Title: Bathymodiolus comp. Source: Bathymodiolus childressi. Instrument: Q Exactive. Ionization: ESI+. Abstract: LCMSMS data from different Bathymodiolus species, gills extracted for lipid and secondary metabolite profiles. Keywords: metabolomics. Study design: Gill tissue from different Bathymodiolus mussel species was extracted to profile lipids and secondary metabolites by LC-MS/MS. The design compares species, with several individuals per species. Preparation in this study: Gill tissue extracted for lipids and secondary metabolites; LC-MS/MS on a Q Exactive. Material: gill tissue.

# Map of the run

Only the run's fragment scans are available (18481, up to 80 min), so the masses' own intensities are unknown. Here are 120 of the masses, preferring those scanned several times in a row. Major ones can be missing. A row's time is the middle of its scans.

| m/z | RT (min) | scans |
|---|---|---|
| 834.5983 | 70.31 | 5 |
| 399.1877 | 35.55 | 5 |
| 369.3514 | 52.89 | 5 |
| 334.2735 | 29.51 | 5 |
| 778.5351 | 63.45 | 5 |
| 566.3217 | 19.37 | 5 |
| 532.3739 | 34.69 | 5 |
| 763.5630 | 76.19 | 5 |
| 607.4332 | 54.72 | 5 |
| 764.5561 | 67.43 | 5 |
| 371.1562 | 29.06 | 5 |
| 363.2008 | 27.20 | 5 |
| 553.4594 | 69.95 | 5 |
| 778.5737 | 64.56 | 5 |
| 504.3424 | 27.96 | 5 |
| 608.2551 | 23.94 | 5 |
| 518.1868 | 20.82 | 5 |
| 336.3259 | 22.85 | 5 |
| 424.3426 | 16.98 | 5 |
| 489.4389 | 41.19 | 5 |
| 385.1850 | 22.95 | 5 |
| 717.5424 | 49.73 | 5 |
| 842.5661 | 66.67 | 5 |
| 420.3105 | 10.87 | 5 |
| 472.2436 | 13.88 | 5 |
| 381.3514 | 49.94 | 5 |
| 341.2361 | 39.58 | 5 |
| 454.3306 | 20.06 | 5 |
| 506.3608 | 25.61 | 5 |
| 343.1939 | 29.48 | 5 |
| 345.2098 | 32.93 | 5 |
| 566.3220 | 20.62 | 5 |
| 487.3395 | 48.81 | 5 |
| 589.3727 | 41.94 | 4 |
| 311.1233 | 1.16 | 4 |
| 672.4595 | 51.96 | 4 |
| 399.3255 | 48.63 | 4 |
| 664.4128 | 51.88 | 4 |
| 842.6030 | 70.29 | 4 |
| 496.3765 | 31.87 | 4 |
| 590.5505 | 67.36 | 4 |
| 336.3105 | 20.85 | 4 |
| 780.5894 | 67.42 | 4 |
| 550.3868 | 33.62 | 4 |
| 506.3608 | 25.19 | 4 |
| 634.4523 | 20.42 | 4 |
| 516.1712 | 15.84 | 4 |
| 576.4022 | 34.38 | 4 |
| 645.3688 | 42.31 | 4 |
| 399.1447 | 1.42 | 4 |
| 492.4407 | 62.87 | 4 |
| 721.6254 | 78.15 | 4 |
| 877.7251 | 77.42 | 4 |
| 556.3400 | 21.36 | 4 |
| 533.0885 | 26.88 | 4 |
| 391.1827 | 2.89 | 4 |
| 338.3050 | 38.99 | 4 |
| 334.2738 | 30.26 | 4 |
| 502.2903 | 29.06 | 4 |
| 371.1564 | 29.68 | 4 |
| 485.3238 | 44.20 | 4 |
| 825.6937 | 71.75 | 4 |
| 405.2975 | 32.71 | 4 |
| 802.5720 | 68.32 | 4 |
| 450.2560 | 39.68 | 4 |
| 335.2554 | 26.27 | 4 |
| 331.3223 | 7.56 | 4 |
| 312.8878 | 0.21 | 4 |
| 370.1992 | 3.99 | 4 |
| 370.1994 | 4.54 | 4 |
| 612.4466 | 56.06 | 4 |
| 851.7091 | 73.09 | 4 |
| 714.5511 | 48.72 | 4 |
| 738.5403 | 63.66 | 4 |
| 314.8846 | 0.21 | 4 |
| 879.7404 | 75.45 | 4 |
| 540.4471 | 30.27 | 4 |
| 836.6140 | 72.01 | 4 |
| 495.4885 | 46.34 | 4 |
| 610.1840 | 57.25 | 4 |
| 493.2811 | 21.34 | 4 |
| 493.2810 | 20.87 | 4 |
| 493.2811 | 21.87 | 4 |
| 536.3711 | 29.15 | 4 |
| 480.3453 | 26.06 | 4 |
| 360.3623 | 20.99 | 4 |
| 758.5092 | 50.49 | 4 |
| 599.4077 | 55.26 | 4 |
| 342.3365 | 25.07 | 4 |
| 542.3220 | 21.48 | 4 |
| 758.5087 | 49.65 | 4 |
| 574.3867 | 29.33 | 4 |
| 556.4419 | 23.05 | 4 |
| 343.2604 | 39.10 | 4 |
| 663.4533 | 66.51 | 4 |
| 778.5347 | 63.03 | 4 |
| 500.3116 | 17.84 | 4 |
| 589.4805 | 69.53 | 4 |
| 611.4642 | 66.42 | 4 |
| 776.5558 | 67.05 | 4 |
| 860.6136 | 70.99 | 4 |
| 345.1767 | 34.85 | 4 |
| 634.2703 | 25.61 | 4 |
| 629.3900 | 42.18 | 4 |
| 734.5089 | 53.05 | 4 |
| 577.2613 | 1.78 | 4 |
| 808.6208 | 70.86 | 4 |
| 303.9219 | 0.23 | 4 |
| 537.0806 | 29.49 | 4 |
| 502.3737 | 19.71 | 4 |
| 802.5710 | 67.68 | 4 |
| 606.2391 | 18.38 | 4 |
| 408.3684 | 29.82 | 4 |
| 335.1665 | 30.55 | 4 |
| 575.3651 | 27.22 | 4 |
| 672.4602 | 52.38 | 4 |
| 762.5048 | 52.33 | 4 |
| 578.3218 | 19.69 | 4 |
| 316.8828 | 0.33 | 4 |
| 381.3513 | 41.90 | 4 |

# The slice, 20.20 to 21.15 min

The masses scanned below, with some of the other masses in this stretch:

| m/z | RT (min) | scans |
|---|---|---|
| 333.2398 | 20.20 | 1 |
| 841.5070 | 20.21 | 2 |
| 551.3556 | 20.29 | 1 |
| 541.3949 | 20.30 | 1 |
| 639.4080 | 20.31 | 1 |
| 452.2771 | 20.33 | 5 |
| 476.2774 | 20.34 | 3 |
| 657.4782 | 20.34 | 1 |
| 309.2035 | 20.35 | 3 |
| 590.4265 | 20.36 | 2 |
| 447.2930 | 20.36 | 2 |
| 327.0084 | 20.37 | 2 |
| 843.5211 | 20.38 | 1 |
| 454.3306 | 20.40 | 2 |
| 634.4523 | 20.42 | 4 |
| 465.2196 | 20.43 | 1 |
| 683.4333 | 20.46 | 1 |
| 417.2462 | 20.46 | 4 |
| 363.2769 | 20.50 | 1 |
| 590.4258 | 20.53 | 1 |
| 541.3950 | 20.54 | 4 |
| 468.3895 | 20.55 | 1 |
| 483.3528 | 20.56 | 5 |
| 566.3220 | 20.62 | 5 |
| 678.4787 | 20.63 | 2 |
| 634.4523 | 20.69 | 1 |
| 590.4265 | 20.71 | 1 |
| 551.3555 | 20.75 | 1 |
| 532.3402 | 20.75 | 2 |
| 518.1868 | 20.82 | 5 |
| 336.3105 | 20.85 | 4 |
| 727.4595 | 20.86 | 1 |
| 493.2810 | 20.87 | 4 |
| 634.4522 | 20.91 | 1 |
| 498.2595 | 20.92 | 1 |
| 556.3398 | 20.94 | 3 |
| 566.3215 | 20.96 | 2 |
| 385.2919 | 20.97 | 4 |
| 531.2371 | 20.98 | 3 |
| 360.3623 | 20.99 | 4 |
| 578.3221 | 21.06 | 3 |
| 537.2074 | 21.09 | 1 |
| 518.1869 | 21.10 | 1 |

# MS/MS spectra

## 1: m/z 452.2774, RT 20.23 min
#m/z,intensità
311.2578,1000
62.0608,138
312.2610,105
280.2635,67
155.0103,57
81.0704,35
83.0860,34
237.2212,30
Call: lysophosphatidylethanolamine; LPE 16:1; C21H42NO7P; [M+H]+. The chain is known only by its carbons and double bonds.
Fragment ions: 62.0608: C2H8NO+ | 155.0103: C3H8O5P+

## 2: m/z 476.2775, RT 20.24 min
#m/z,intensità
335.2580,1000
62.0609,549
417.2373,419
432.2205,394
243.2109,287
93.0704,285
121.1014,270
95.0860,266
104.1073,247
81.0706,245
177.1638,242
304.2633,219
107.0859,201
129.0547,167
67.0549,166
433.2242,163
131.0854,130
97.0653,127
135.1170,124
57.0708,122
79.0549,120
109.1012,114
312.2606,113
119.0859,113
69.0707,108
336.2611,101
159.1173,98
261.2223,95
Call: Fragments are those of a lysophosphatidylethanolamine. Mass fits LPE 18:3, C23H42NO7P, as [M+H]+.
Fragment ions: 57.0708: C4H9+ | 62.0609: C2H8NO+ | 67.0549: C5H7+ | 69.0707: C5H9+ | 79.0549: C6H7+ | 81.0706: C6H9+ | 93.0704: C7H9+ | 95.0860: C7H11+ | 97.0653: C6H9O+ | 107.0859: C8H11+ | 109.1012: C8H13+ | 119.0859: C9H11+ | 121.1014: C9H13+ | 129.0547: C6H9O3+ | 131.0854: C10H11+ | 135.1170: C10H15+ | 159.1173: C12H15+ | 177.1638: C13H21+ | 243.2109: C18H27+ | 261.2223: C18H29O+

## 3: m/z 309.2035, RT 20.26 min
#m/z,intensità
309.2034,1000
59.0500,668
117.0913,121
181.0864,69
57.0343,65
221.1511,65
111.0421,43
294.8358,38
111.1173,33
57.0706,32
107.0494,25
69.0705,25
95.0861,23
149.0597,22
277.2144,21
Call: Tentatively 2,2,4-Trimethyl-1,3-pentadienol diisobutyrate, CC(C)C(=O)OCC(C)(C)C(OC(=O)C(C)C)C(C)C (C16H30O4, [M+Na]+).
Ranked candidates for C16H30O4 [M+Na]+: 2,2,4-Trimethyl-1,3-pentadienol diisobutyrate, CC(C)C(=O)OCC(C)(C)C(OC(=O)C(C)C)C(C)C: 0.52 | something else: 0.48
Fragment ions: 57.0343: C3H5O+ | 57.0706: C4H9+ | 59.0500: C3H7O+ | 111.0421: C4H8NaO2+ | 111.1173: C8H15+ | 117.0913: C6H13O2+ | 221.1511: C12H22NaO2+ | 309.2034: precursor

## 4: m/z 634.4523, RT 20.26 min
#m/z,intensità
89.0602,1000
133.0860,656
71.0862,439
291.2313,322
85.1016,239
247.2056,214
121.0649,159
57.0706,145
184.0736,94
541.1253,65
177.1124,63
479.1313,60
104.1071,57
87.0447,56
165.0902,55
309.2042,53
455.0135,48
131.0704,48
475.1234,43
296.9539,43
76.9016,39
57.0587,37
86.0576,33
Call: Ion formula C33H64NO10+; adduct and structure open.
Fragment ions: 57.0706: C4H9+ | 71.0862: C5H11+ | 85.1016: C6H13+ | 87.0447: C4H7O2+ | 89.0602: C4H9O2+ | 121.0649: C8H9O+ | 131.0704: C6H11O3+ | 133.0860: C6H13O3+ | 177.1124: C8H17O4+ | 247.2056: C17H27O+

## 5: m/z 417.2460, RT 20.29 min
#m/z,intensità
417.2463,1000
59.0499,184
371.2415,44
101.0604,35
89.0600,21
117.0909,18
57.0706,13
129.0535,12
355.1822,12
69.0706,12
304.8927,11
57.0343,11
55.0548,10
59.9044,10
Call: Precursor loses CH2O2 to 371.2415. Ranked ion formulas (unconfirmed): C25H37O3S+ 0.55. If C25H37O3S+: fragments: 371.2415 C24H35OS+, 117.0909 C6H13O2+, 101.0604 C5H9O2+, 69.0706 C5H9+, 59.0499 C3H7O+, 57.0706 C4H9+, 57.0343 C3H5O+, 55.0548 C4H7+.

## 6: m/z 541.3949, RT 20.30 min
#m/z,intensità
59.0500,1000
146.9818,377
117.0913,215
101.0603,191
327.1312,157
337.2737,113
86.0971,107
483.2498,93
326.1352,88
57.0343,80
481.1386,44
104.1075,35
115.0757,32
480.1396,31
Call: Fragments with one fitting formula: 117.0913 C6H13O2+, 101.0603 C5H9O2+, 86.0971 C5H12N+.

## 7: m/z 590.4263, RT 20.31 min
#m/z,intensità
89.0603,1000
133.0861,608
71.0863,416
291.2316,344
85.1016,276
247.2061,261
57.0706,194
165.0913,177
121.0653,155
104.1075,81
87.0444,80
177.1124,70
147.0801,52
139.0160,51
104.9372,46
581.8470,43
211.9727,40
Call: [M+NH4]+ of C31H56O9; a weak lead is CCCCCCCCCc1ccc(OCCOCCOCCOCCOCCOCCOCCOCCO)cc1 or something close to it.
Ranked candidates for C31H56O9 [M+NH4]+: CCCCCCCCCc1ccc(OCCOCCOCCOCCOCCOCCOCCOCCO)cc1: 0.42 | CCCCCCC(C)(C)c1ccc(OCCOCCOCCOCCOCCOCCOCCOCCO)cc1: 0.07 | CCC(C)CCC(CC)c1ccc(OCCOCCOCCOCCOCCOCCOCCOCCO)cc1: 0.03 | something else: 0.48
Fragment ions: 57.0706: C4H9+ | 71.0863: C5H11+ | 85.1016: C6H13+ | 87.0444: C4H7O2+ | 121.0653: C8H9O+ | 147.0801: C10H11O+ | 165.0913: C10H13O2+ | 247.2061: C17H27O+

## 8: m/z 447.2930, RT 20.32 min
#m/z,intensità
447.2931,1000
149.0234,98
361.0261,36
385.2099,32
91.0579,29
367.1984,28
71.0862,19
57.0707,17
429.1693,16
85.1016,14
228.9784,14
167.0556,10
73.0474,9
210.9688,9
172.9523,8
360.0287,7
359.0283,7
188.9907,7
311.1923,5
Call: Ion formula C21H44NaO8+; adduct and structure open. Another ion of the same compound would help confirm this.

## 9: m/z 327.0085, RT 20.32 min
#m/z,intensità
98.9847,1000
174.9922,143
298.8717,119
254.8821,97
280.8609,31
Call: Tentative composition C9H19Cl3O4P+.

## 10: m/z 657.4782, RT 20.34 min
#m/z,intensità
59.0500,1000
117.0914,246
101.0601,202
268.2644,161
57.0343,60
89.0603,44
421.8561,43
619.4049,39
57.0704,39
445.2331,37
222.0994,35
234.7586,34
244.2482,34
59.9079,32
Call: [M+H]+ of C33H68O12, probably PPG (11), CC(O)COC(C)COC(C)COC(C)COC(C)COC(C)COC(C)COC(C)COC(C)COC(C)COC(C)CO.
Ranked candidates for C33H68O12 [M+H]+: PPG (11), CC(O)COC(C)COC(C)COC(C)COC(C)COC(C)COC(C)COC(C)COC(C)COC(C)COC(C)CO: 0.90 | something else: 0.10
Fragment ions: 57.0343: C3H5O+ | 59.0500: C3H7O+ | 89.0603: C4H9O2+ (*COC(C)CO) | 101.0601: C5H9O2+ | 117.0914: C6H13O2+

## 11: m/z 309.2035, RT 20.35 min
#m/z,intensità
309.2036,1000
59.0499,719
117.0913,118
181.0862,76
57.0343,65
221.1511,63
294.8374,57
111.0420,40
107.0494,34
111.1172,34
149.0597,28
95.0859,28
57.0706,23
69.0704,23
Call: Tentatively 2,2,4-Trimethyl-1,3-pentadienol diisobutyrate, CC(C)C(=O)OCC(C)(C)C(OC(=O)C(C)C)C(C)C (C16H30O4, [M+Na]+).
Ranked candidates for C16H30O4 [M+Na]+: 2,2,4-Trimethyl-1,3-pentadienol diisobutyrate, CC(C)C(=O)OCC(C)(C)C(OC(=O)C(C)C)C(C)C: 0.52 | something else: 0.48
Fragment ions: 57.0343: C3H5O+ | 59.0499: C3H7O+ | 107.0494: C7H7O+ | 111.0420: C4H8NaO2+ | 111.1172: C8H15+ | 117.0913: C6H13O2+ | 221.1511: C12H22NaO2+ | 309.2036: precursor

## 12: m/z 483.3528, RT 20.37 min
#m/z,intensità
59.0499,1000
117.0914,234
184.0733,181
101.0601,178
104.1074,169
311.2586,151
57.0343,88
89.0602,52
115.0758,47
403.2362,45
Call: Ion C24H51O9+, likely [M+H]+ of C24H50O9; structure open. Likely class: Organooxygen compounds.
Fragment ions: 57.0343: C3H5O+ | 59.0499: C3H7O+ | 89.0602: C4H9O2+ | 101.0601: C5H9O2+ | 115.0758: C6H11O2+ | 117.0914: C6H13O2+

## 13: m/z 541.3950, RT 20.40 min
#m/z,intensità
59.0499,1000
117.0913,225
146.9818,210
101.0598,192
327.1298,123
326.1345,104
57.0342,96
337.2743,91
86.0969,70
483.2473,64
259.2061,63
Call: Tentatively PPG (9), CC(O)COC(C)COC(C)COC(C)COC(C)COC(C)COC(C)COC(C)COC(C)CO (C27H56O10, [M+H]+).
Ranked candidates for C27H56O10 [M+H]+: PPG (9), CC(O)COC(C)COC(C)COC(C)COC(C)COC(C)COC(C)COC(C)COC(C)CO: 0.69 | something else: 0.31
Fragment ions: 57.0342: C3H5O+ | 59.0499: C3H7O+ | 101.0598: C5H9O2+ | 117.0913: C6H13O2+ | 259.2061: C18H27O+

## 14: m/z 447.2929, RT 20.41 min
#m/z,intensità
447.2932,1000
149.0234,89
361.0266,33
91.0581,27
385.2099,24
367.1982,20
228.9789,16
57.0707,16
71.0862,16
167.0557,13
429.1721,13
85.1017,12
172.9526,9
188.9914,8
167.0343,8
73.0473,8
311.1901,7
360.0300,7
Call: Tentative composition C21H44NaO8+. Another ion of the same compound would help confirm this.

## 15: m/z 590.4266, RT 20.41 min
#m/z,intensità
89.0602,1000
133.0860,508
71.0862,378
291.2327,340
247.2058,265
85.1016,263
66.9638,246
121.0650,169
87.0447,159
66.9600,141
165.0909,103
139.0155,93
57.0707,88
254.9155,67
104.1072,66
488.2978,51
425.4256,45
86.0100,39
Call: [M+NH4]+ of C31H56O9; a weak lead is CCCCCCCCCc1ccc(OCCOCCOCCOCCOCCOCCOCCOCCO)cc1 or something close to it. Likely class: Phenol ethers.
Ranked candidates for C31H56O9 [M+NH4]+: CCCCCCCCCc1ccc(OCCOCCOCCOCCOCCOCCOCCOCCO)cc1: 0.42 | CCCCCCC(C)(C)c1ccc(OCCOCCOCCOCCOCCOCCOCCOCCO)cc1: 0.07 | CCC(C)CCC(CC)c1ccc(OCCOCCOCCOCCOCCOCCOCCOCCO)cc1: 0.03 | something else: 0.48
Fragment ions: 57.0707: C4H9+ | 71.0862: C5H11+ | 85.1016: C6H13+ | 87.0447: C4H7O2+ | 121.0650: C8H9O+ | 165.0909: C10H13O2+ | 247.2058: C17H27O+ | 291.2327: C19H31O2+

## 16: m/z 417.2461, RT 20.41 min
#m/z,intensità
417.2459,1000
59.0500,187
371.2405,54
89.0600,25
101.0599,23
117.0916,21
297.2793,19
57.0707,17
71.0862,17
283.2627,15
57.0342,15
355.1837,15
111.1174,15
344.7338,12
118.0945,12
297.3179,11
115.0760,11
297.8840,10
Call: Fragments with one fitting formula: 117.0916 C6H13O2+, 115.0760 C6H11O2+, 111.1174 C8H15+, 101.0599 C5H9O2+, 89.0600 C4H9O2+, 71.0862 C5H11+, 57.0342 C3H5O+.

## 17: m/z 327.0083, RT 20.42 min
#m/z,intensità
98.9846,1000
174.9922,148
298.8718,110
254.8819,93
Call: Tentative composition C9H19Cl3O4P+.

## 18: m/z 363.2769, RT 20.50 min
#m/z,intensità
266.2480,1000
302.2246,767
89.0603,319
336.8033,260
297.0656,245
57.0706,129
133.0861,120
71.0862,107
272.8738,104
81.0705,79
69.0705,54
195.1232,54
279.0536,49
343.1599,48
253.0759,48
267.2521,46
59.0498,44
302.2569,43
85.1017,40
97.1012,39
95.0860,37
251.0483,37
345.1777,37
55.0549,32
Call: Fragments with one fitting formula: 133.0861 C6H13O3+, 89.0603 C4H9O2+, 81.0705 C6H9+, 71.0862 C5H11+, 69.0705 C5H9+, 57.0706 C4H9+. Possible markers: 89.0603 (polyethylene glycol unit).

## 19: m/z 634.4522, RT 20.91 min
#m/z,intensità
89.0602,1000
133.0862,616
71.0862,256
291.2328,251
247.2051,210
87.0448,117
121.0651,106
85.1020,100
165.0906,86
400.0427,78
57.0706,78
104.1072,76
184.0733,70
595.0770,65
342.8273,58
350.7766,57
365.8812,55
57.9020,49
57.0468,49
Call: Ion formula C33H64NO10+; adduct and structure open.
Fragment ions: 57.0706: C4H9+ | 71.0862: C5H11+ | 85.1020: C6H13+ | 87.0448: C4H7O2+ | 89.0602: C4H9O2+ | 121.0651: C8H9O+ | 133.0862: C6H13O3+ | 291.2328: C19H31O2+

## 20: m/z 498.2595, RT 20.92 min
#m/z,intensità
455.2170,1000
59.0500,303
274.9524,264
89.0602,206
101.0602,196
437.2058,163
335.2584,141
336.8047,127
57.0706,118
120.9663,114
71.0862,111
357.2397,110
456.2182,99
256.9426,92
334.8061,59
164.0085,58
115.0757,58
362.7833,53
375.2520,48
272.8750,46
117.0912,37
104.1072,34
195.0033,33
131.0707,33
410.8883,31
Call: Likely the lipid LPE 18:3 (C23H42NO7P, [M+Na]+).
Fragment ions: 57.0706: C4H9+ | 59.0500: C3H7O+ | 71.0862: C5H11+ | 89.0602: C4H9O2+ | 101.0602: C5H9O2+ | 115.0757: C6H11O2+ | 164.0085: C2H8NNaO4P+ | 335.2584: C21H35O3+ | 375.2520: C21H36NaO4+ | 455.2170: C21H37NaO7P+

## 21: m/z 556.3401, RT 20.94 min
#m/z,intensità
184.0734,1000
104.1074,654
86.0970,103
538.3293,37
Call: [M+H]+ of LPC 21:5, C29H50NO7P (rule-based lipid annotation). Double-bond position and branching are not determined.
Fragment ions: 86.0970: C5H12N+ | 104.1074: C5H14NO+ | 184.0734: C5H15NO4P+

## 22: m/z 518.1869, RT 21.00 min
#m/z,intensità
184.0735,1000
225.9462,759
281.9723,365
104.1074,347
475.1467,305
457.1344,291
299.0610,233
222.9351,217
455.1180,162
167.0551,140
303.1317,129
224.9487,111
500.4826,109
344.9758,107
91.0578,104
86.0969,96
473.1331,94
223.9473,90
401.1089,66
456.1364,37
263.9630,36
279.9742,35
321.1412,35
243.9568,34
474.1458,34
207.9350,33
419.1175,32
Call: Fragments with one fitting formula: 104.1074 C5H14NO+, 86.0969 C5H12N+. Possible markers: 104.1074 (choline).

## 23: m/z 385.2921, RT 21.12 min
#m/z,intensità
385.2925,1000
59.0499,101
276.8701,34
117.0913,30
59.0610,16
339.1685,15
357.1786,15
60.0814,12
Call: [M+Na]+ of C20H42O5; a weak lead is 3,6,9,12-Tetraoxatetracosan-1-ol, CCCCCCCCCCCCOCCOCCOCCOCCO or something close to it. Another ion of the same compound would help confirm this.
Fragment ions: 59.0499: C3H7O+ | 117.0913: C6H13O2+ | 385.2925: precursor

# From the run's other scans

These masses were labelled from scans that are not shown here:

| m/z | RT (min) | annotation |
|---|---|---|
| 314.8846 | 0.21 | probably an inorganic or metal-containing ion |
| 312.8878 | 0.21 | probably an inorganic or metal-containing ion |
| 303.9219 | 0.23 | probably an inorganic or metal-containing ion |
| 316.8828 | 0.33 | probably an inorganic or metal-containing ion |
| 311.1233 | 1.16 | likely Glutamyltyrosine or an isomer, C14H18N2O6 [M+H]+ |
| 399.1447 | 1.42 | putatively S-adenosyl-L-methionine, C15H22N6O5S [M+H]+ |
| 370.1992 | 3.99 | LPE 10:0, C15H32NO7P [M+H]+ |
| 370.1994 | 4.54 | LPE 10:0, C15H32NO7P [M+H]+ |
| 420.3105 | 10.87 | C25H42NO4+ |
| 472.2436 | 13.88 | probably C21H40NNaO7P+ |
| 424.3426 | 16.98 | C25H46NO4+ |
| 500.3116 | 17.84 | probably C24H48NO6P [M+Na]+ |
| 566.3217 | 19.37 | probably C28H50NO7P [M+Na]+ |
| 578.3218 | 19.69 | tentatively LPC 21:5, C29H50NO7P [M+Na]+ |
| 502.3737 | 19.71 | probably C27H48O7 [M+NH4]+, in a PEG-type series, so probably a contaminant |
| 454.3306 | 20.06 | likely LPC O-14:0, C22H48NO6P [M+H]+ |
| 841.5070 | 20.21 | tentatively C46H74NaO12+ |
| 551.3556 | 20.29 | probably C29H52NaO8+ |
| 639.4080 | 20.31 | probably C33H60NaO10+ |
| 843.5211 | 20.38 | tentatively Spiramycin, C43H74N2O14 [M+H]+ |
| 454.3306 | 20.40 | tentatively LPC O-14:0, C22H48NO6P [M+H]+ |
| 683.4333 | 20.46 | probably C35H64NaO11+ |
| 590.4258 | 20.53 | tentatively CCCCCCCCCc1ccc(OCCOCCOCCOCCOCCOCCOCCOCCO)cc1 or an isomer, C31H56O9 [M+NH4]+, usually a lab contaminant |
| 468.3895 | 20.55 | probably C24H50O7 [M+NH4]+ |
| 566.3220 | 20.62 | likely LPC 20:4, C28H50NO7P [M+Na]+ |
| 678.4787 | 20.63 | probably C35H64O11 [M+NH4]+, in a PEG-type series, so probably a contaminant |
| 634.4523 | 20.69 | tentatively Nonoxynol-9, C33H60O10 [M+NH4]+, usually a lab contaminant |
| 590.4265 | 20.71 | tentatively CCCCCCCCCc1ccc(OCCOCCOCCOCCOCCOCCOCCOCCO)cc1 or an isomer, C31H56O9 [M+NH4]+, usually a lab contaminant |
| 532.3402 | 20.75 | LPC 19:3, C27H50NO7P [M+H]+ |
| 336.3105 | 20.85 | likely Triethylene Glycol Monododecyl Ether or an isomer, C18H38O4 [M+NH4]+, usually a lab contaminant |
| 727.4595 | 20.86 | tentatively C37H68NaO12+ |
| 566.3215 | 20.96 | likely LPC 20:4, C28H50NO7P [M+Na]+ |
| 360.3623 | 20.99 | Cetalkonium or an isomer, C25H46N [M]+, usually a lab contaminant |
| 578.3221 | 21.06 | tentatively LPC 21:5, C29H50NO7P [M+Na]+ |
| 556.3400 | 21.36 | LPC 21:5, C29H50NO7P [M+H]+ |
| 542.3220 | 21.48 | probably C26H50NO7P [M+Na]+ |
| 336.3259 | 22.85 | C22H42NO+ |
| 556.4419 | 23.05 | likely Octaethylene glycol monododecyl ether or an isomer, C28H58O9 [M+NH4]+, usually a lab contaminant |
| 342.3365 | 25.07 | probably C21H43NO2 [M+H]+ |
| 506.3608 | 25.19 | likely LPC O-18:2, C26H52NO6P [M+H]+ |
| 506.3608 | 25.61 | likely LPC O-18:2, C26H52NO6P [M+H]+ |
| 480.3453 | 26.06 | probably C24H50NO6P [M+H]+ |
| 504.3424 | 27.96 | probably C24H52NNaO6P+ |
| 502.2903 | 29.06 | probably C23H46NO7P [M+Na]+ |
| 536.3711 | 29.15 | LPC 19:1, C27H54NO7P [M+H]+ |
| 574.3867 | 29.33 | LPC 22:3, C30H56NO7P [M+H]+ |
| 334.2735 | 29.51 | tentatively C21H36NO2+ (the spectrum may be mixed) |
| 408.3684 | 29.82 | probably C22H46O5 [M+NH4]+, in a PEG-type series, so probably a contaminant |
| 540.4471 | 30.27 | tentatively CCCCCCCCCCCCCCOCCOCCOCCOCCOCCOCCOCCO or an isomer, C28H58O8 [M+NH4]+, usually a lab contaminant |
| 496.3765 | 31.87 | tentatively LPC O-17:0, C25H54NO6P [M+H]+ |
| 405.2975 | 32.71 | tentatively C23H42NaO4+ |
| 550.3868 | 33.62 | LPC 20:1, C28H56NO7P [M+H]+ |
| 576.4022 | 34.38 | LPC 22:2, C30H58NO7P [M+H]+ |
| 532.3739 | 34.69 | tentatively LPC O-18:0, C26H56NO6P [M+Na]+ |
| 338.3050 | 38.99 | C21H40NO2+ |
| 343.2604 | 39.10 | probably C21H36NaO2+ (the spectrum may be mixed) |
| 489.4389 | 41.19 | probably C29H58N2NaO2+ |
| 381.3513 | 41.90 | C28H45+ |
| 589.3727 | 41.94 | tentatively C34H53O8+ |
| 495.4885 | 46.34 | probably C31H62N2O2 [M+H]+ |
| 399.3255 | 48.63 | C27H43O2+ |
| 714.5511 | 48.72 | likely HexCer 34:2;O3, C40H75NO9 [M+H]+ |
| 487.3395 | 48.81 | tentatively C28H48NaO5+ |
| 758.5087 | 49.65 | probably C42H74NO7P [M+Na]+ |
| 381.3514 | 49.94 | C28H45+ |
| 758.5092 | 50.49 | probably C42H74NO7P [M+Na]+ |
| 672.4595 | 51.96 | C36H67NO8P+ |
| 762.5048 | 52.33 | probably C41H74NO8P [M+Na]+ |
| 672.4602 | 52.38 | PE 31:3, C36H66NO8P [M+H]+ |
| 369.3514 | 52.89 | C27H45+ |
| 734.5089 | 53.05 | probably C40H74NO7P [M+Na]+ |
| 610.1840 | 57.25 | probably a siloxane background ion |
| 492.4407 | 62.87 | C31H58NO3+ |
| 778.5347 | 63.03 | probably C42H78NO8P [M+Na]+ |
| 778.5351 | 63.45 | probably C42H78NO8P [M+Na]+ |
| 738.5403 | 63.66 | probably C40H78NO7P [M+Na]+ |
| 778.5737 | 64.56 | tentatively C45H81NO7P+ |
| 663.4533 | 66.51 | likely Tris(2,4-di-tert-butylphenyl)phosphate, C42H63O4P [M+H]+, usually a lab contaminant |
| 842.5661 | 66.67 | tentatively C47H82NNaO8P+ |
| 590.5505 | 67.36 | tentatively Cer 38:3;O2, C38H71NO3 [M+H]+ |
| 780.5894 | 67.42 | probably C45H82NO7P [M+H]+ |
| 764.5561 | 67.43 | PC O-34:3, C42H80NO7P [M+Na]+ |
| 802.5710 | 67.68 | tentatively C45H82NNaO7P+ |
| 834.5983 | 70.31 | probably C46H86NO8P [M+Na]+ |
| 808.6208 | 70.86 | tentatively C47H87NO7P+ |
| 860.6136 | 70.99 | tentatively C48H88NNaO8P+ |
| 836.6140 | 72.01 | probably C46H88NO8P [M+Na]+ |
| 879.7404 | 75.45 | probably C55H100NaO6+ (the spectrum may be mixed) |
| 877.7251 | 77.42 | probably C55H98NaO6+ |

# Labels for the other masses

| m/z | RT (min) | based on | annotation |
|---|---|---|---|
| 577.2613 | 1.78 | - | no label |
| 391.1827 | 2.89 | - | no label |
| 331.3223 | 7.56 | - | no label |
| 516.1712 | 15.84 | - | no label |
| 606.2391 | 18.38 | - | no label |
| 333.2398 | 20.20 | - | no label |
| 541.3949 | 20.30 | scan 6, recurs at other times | no label (perhaps background, or a peak's tail) |
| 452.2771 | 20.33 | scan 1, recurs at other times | LPE 16:1, C21H42NO7P [M+H]+ (perhaps background, or a peak's tail) |
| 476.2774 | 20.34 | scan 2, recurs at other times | LPE 18:3, C23H42NO7P [M+H]+ (perhaps background, or a peak's tail) |
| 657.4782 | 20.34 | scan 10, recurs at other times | likely PPG (11), C33H68O12 [M+H]+, usually a lab contaminant (perhaps background, or a peak's tail) |
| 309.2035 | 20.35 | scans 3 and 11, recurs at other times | tentatively 2,2,4-Trimethyl-1,3-pentadienol diisobutyrate, C16H30O4 [M+Na]+, usually a lab contaminant (perhaps background, or a peak's tail) |
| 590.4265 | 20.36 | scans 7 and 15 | tentatively CCCCCCCCCc1ccc(OCCOCCOCCOCCOCCOCCOCCOCCO)cc1 or an isomer, C31H56O9 [M+NH4]+, usually a lab contaminant |
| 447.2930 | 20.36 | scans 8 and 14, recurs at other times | probably C21H44NaO8+ (perhaps background, or a peak's tail) |
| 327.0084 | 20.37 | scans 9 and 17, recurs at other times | tentatively C9H19Cl3O4P+ (perhaps background, or a peak's tail) |
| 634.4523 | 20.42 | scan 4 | C33H64NO10+, in a PEG-type series, so probably a contaminant |
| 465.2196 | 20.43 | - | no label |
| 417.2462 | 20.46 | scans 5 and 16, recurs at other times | no label (perhaps background, or a peak's tail) |
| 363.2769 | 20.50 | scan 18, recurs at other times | no label (perhaps background, or a peak's tail) |
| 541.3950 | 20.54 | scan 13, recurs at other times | tentatively PPG (9), C27H56O10 [M+H]+, usually a lab contaminant (perhaps background, or a peak's tail) |
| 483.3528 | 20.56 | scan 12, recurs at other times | probably C24H50O9 [M+H]+ (perhaps background, or a peak's tail) |
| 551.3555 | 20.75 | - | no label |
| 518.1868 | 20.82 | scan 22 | no label |
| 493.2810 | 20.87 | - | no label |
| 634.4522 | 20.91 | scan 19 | C33H64NO10+, in a PEG-type series, so probably a contaminant |
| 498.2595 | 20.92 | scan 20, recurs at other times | likely LPE 18:3, C23H42NO7P [M+Na]+ (perhaps background, or a peak's tail) |
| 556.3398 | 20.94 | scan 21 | LPC 21:5, C29H50NO7P [M+H]+ |
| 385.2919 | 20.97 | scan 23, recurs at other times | tentatively 3,6,9,12-Tetraoxatetracosan-1-ol or an isomer, C20H42O5 [M+Na]+, usually a lab contaminant (perhaps background, or a peak's tail) |
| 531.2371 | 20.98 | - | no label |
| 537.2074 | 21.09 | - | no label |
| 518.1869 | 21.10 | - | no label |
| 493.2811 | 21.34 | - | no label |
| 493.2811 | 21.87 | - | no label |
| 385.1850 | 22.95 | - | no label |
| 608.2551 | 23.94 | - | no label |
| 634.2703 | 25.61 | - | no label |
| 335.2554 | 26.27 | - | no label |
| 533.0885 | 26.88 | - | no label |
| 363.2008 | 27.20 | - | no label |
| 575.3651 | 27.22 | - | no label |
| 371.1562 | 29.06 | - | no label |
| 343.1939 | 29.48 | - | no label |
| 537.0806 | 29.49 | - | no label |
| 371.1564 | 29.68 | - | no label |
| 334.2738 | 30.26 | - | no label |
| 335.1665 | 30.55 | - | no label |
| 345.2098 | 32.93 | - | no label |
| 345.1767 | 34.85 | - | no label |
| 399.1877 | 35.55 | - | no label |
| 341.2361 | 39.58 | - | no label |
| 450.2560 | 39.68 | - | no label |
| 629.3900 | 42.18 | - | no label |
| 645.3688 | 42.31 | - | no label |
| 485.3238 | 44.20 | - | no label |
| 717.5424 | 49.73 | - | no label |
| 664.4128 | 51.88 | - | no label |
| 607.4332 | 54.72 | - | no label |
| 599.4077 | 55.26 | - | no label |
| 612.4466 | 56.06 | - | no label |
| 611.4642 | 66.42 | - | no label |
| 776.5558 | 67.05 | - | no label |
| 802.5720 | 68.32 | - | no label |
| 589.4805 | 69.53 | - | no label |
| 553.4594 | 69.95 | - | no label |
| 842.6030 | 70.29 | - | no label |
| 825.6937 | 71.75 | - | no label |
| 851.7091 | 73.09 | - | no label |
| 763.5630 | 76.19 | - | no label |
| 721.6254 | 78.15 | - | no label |